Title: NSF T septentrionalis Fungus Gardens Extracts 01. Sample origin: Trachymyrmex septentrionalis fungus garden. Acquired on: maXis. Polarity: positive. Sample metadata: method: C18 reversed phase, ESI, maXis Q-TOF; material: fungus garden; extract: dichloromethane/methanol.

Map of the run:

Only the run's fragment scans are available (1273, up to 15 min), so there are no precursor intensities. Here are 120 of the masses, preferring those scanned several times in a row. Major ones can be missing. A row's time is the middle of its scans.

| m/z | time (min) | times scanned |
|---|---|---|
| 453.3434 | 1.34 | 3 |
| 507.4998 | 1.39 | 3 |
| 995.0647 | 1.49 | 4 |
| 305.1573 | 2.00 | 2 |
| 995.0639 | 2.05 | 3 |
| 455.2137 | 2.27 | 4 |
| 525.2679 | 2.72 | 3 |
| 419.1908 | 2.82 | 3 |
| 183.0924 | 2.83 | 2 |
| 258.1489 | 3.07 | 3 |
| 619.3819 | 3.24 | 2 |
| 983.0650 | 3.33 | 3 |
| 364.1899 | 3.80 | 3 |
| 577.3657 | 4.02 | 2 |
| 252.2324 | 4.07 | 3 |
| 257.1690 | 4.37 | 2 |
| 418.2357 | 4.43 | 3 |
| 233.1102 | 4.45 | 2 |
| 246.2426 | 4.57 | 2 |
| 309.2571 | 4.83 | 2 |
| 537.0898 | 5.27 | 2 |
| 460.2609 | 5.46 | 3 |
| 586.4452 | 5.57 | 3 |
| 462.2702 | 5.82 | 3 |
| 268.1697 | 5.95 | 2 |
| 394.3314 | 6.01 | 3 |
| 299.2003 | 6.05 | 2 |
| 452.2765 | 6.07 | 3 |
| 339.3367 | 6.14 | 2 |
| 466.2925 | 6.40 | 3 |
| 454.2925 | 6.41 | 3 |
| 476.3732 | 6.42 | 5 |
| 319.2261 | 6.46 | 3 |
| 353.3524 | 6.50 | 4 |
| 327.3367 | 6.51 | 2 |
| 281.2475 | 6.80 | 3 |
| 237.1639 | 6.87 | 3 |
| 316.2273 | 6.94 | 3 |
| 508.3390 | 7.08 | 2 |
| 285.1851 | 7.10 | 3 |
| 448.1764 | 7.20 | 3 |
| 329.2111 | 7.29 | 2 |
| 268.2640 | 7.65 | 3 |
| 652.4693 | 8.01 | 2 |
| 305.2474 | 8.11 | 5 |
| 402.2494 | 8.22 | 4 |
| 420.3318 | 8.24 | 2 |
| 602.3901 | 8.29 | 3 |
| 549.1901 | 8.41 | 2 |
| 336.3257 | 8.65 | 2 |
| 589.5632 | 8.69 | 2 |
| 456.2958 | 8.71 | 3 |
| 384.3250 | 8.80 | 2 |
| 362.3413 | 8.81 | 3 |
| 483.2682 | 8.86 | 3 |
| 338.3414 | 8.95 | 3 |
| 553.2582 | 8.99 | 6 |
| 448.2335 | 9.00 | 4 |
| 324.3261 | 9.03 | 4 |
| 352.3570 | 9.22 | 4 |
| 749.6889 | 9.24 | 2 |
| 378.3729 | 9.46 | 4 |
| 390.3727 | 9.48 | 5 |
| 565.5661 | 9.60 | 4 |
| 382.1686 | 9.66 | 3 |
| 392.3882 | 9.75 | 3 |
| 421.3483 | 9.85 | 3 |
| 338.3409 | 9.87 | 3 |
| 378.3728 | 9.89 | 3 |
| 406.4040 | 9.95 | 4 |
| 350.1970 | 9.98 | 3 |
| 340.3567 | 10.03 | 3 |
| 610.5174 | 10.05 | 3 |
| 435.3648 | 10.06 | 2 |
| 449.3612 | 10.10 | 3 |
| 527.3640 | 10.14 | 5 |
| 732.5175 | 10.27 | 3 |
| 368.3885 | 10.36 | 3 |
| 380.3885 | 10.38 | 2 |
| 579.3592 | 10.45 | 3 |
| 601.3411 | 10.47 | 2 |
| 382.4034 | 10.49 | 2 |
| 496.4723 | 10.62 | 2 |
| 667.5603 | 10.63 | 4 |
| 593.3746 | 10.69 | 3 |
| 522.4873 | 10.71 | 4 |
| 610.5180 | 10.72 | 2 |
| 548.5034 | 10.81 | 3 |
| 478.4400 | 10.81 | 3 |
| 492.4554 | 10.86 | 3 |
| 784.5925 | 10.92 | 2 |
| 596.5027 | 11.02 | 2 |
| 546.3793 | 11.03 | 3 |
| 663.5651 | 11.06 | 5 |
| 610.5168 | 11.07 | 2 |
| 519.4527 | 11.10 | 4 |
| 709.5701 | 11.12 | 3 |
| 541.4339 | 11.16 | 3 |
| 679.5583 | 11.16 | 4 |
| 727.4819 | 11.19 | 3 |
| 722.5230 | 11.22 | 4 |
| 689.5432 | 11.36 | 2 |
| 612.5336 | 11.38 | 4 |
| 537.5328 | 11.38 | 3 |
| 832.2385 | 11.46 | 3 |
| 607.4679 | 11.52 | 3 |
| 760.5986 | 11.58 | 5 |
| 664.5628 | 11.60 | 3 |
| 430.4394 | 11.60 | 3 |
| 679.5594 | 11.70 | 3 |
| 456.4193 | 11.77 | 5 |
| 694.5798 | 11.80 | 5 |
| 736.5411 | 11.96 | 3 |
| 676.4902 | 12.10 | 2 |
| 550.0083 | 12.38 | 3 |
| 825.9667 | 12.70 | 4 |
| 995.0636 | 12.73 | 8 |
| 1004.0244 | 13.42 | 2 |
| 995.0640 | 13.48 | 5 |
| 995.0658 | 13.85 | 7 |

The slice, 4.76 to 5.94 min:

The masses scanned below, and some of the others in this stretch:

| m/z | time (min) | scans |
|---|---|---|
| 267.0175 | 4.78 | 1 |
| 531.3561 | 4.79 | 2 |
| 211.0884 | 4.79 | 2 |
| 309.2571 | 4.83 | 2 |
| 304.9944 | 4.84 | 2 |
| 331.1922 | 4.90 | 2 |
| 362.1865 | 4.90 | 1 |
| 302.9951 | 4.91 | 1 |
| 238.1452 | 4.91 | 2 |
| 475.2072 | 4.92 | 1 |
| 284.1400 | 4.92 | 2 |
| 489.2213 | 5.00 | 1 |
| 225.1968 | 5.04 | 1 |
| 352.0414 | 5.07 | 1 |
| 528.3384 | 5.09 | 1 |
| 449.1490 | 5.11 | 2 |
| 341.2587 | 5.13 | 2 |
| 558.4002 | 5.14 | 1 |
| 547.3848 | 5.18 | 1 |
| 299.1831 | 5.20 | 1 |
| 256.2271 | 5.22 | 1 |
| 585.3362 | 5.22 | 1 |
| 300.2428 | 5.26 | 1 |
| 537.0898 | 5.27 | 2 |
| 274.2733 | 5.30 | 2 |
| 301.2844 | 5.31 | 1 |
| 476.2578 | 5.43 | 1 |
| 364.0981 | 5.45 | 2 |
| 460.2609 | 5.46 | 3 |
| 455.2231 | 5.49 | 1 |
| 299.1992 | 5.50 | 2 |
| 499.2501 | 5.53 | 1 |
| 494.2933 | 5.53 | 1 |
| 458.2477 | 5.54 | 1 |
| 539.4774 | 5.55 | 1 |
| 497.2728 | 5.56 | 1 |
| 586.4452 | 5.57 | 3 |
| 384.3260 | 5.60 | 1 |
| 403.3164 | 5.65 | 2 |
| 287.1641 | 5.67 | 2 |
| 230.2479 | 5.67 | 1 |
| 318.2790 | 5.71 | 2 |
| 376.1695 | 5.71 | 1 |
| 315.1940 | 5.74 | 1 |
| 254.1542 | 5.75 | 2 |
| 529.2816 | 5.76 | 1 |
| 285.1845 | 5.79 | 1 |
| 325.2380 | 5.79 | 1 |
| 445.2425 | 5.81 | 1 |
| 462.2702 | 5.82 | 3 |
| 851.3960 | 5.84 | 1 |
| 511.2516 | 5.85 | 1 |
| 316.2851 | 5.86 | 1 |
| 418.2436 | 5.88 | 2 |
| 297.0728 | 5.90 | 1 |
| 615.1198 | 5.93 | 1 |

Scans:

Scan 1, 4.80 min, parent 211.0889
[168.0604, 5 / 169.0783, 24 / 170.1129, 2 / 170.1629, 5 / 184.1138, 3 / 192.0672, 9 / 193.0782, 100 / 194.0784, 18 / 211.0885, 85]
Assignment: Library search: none. Tentative formulas, best first: C12H16ClO+, score 0.14. Neutral losses: H2O to 193.0782, C2H2O to 169.0783.

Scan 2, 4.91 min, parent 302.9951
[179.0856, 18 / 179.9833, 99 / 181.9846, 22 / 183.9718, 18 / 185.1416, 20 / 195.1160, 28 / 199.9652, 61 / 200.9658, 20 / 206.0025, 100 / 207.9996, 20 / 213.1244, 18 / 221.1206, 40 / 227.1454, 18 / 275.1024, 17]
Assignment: Ion formula probably C10H5FN4NaO3S+.

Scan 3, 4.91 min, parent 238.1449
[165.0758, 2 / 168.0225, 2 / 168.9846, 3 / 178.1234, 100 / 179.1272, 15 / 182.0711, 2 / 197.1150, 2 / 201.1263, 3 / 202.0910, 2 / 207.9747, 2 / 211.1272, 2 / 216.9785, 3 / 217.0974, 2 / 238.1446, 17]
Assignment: Likely formula C13H19NO3 ([M+H]+, ion C13H20NO3+). A better scan would help confirm this. Estimated probability 0.79.
Fragment ions: 238.1446 = C13H20NO3+ (precursor); 178.1234 = C11H16NO+ (loss of C2H4O2)

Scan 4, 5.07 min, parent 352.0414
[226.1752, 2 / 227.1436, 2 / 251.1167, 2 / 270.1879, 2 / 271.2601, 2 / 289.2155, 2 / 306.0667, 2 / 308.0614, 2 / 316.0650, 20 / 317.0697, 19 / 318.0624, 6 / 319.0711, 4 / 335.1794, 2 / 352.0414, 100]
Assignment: Ion formula probably C19H12Cl2N3+. A better scan would help confirm this.

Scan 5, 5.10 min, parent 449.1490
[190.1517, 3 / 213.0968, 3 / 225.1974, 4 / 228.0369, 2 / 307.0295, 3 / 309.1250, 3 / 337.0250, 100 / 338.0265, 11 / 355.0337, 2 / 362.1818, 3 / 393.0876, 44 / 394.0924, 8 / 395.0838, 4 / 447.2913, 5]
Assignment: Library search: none. Tentative formulas, best first: C20H25N4O6S+, score 0.11. Neutral losses: C4H8 to 393.0876.

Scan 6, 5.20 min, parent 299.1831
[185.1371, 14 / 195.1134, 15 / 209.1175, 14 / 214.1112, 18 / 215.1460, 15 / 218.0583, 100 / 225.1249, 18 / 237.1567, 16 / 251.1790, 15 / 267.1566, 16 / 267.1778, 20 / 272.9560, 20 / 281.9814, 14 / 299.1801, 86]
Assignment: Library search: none. Formula: undetermined. Neutral losses: CH4O to 267.1566, CH4S to 251.1790.

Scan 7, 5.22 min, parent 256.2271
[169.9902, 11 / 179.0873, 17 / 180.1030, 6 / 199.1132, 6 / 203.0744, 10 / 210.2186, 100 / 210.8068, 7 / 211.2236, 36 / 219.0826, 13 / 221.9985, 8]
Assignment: Ion formula probably C15H30NO2+.

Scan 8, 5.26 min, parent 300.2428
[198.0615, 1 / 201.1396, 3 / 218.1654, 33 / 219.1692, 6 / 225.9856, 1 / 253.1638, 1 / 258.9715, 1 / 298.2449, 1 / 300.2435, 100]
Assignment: Ion formula probably C19H30N3+. Estimated probability 0.55.
Fragment ions: 300.2435 = C19H30N3+ (precursor); 218.1654 = C13H20N3+ (loss of C6H10)
Possible structures for C19H29N3 [M+H]+ (probability): 0.16 1,2-dicyclohexyl-3-phenylguanidine, c1ccc(NC(=NC2CCCCC2)NC2CCCCC2)cc1; 0.84 something else

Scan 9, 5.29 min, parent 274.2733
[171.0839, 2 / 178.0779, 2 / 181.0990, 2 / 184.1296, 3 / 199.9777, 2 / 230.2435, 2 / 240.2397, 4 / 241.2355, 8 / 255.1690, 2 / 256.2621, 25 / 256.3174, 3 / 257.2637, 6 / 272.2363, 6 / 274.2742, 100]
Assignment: Ion formula probably C16H36NO2+.

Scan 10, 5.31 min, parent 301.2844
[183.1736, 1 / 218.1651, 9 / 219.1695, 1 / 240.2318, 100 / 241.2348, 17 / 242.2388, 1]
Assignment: Tentatively lauramidopropyl dimethylamine oxide, CCCCCCCCCCCC(=O)NCCC[N+](C)(C)[O-] or a related isomer (C17H36N2O2, [M+H]+). Estimated probability 0.51. Class: Fatty Acyls.
Fragment ions: 240.2318 = C15H30NO+ (loss of C2H7NO)
Possible structures for C17H36N2O2 [M+H]+ (probability): 0.49 lauramidopropyl dimethylamine oxide, CCCCCCCCCCCC(=O)NCCC[N+](C)(C)[O-]; 0.51 something else

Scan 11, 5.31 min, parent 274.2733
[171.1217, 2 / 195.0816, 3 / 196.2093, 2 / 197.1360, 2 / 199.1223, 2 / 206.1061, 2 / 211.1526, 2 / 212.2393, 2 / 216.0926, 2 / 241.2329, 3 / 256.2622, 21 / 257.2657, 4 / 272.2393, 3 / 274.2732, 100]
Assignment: Ion formula probably C16H36NO2+.

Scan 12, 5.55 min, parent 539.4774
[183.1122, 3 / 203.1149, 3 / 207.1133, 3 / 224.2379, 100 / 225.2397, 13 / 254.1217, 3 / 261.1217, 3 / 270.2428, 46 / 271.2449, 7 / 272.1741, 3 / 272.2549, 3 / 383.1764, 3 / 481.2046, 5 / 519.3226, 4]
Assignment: Ion formula C32H63N2O4+; adduct and structure open. Estimated probability 1.00.
Fragment ions: 270.2428 = C16H32NO2+; 224.2379 = C15H30N+
Possible structures for C16H31NO2 [2M+H]+ (probability): 0.19 2-aminohexadec-9-enoic acid, CCCCCCC=CCCCCCCC(N)C(=O)O; 0.10 6-decylpiperidine-2-carboxylic acid, CCCCCCCCCCC1CCCC(C(=O)O)N1; 0.06 1-aminocyclopentadecane-1-carboxylic acid, NC1(C(=O)O)CCCCCCCCCCCCCC1; 0.03 CCCCCCCCCCCC1CCC(C(=O)O)N1 (in silico); 0.62 something else

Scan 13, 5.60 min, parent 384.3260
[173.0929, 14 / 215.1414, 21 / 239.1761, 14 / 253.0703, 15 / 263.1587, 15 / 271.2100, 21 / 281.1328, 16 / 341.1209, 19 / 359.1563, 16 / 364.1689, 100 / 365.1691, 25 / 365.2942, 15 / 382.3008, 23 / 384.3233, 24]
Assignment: Ion formula probably C26H42NO+. A better scan would help confirm this. Some main peaks are unassigned, so the spectrum may be mixed.

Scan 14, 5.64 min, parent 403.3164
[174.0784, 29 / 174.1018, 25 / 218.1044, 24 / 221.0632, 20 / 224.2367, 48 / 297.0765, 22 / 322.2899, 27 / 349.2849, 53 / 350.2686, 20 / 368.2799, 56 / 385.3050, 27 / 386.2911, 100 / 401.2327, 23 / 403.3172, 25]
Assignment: Ion formula probably C21H43N2O5+.

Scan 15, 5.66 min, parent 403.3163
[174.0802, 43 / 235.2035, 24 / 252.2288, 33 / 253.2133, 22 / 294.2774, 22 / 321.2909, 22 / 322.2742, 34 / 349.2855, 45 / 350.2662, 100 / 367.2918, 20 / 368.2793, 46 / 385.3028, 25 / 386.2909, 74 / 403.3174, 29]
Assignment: Ion formula probably C21H43N2O5+.

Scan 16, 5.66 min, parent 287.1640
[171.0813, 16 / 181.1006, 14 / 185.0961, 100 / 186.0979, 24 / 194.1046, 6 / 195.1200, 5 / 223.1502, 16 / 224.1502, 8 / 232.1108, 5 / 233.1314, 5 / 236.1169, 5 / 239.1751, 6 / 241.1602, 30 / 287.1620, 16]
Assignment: Ion formula C18H23O3+; adduct and structure open. Estimated probability 0.98.
Fragment ions: 287.1620 = C18H23O3+ (precursor); 233.1314 = C18H17+ (loss of 3 H2O); 185.0961 = C13H13O+; 181.1006 = C14H13+
Possible structures for C18H22O3 [M+H]+ (probability): 0.12 Methallenestril, CCC(c1ccc2cc(OC)ccc2c1)C(C)(C)C(=O)O; 0.04 COc1ccc2c(c1)C13CCCC(C)(C)C1CC2OC3=O; 0.84 something else

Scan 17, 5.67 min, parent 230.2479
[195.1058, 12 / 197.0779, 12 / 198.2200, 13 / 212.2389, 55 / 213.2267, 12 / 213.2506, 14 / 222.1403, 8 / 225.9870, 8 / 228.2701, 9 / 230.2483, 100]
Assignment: Ion formula probably C14H32NO+.

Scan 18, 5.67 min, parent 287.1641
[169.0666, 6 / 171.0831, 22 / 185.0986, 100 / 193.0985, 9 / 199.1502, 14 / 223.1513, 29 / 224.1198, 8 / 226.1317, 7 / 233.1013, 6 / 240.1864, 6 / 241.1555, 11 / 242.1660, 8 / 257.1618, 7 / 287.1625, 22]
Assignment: Ion formula probably C18H23O3+. Some main peaks are unassigned, so the spectrum may be mixed.

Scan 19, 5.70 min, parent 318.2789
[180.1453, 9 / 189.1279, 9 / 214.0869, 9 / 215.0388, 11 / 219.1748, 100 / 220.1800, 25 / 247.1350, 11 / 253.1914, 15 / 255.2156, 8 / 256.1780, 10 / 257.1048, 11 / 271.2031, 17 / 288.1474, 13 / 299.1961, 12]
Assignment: Ion formula C21H36NO+; adduct and structure open.

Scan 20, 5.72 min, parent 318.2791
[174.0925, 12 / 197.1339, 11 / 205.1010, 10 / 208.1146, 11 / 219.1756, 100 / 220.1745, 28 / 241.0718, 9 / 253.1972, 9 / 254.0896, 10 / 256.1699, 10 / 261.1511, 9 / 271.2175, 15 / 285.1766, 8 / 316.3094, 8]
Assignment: Ion formula probably C21H36NO+.

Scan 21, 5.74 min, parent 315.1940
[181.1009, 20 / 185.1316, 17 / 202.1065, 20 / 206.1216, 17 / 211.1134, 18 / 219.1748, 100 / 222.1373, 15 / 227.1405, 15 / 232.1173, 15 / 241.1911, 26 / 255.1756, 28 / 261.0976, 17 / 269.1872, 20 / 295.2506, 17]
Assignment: Ion formula probably C20H27O3+. This spectrum alone may not be enough to confirm it. Some main peaks are unassigned, so the spectrum may be mixed.

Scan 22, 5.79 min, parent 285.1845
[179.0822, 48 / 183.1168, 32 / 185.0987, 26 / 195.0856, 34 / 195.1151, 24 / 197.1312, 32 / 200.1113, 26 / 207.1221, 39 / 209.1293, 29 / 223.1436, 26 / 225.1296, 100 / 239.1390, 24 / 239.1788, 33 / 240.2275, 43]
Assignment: Ion formula probably C19H25O2+. Some main peaks are unassigned, so the spectrum may be mixed.

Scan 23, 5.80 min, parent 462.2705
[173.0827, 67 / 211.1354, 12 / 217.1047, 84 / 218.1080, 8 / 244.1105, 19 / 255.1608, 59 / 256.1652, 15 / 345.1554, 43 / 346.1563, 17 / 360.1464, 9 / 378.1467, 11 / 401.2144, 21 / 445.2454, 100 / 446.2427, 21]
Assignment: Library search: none. Formula: undetermined. Neutral losses: NH3 to 445.2454.

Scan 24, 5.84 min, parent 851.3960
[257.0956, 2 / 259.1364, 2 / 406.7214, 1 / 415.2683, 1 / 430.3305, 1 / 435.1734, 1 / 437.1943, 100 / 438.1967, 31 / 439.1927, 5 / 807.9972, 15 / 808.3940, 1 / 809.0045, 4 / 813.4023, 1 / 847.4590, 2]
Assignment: Ion formula probably C48H60NaO12+. Estimated probability 0.79.
Fragment ions: 439.1927 = C20H32NaO9+

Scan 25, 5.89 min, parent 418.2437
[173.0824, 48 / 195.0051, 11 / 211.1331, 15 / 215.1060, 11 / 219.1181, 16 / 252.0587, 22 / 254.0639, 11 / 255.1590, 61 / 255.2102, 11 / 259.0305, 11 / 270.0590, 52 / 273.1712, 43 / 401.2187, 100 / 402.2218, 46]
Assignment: Ion formula C20H36NO8+; adduct and structure open. A better scan would help confirm this.

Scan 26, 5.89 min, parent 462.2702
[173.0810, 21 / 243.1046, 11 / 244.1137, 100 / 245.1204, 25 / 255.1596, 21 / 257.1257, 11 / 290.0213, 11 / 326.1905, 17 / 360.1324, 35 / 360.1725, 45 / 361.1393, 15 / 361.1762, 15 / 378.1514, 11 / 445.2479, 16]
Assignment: Ion formula C22H40NO9+; adduct and structure open. A better scan would help confirm this.

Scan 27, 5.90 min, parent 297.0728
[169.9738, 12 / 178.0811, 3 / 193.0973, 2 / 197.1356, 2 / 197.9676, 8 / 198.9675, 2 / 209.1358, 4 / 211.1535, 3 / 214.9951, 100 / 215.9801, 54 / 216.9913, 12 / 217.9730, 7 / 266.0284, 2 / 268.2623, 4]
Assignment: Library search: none. Tentative formulas, best first: C13H17N2O2S2+, score 0.17.

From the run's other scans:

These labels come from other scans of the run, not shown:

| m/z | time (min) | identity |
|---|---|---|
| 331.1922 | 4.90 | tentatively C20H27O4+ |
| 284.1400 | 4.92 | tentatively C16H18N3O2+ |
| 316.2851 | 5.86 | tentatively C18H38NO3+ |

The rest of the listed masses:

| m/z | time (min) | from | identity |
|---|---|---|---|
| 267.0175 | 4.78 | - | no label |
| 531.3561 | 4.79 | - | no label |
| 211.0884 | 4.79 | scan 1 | no label |
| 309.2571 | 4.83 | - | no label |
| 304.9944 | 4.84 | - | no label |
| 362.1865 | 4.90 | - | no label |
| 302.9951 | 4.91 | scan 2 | tentatively C10H5FN4NaO3S+ |
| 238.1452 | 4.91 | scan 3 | probably C13H19NO3 [M+H]+ |
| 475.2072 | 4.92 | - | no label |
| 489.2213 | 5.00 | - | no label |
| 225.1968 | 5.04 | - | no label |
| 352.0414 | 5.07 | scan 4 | tentatively C19H12Cl2N3+ |
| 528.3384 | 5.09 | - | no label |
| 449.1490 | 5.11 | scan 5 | no label |
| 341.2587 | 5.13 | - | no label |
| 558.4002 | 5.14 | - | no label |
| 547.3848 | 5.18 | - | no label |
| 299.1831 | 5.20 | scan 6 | no label |
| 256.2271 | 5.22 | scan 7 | tentatively C15H30NO2+ |
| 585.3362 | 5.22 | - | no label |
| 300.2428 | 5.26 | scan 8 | tentatively C19H30N3+ |
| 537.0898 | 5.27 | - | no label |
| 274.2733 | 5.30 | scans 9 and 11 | tentatively C16H36NO2+ |
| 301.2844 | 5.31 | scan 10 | tentatively lauramidopropyl dimethylamine oxide or an isomer, C17H36N2O2 [M+H]+, usually a lab contaminant |
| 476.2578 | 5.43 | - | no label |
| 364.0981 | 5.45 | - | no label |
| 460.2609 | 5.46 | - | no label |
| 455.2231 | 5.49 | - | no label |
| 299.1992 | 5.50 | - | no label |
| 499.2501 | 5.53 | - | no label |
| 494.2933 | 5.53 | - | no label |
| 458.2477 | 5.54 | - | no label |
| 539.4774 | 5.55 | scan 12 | C32H63N2O4+ |
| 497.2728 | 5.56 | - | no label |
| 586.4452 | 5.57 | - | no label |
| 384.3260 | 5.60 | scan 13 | tentatively C26H42NO+ (the spectrum may be mixed) |
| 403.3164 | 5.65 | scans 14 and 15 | tentatively C21H43N2O5+ |
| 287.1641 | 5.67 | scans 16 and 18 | C18H23O3+ |
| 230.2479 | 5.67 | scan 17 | tentatively C14H32NO+ |
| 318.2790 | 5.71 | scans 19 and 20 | probably C21H36NO+ |
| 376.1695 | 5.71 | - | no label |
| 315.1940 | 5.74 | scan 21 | tentatively C20H27O3+ (the spectrum may be mixed) |
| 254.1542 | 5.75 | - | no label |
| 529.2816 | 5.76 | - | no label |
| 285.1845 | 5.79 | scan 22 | tentatively C19H25O2+ (the spectrum may be mixed) |
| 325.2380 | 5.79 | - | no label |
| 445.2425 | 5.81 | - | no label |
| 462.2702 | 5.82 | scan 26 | probably C22H40NO9+ |
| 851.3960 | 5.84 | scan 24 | tentatively C48H60NaO12+ |
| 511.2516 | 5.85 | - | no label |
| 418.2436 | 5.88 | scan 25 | probably C20H36NO8+ |
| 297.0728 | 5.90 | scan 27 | no label |
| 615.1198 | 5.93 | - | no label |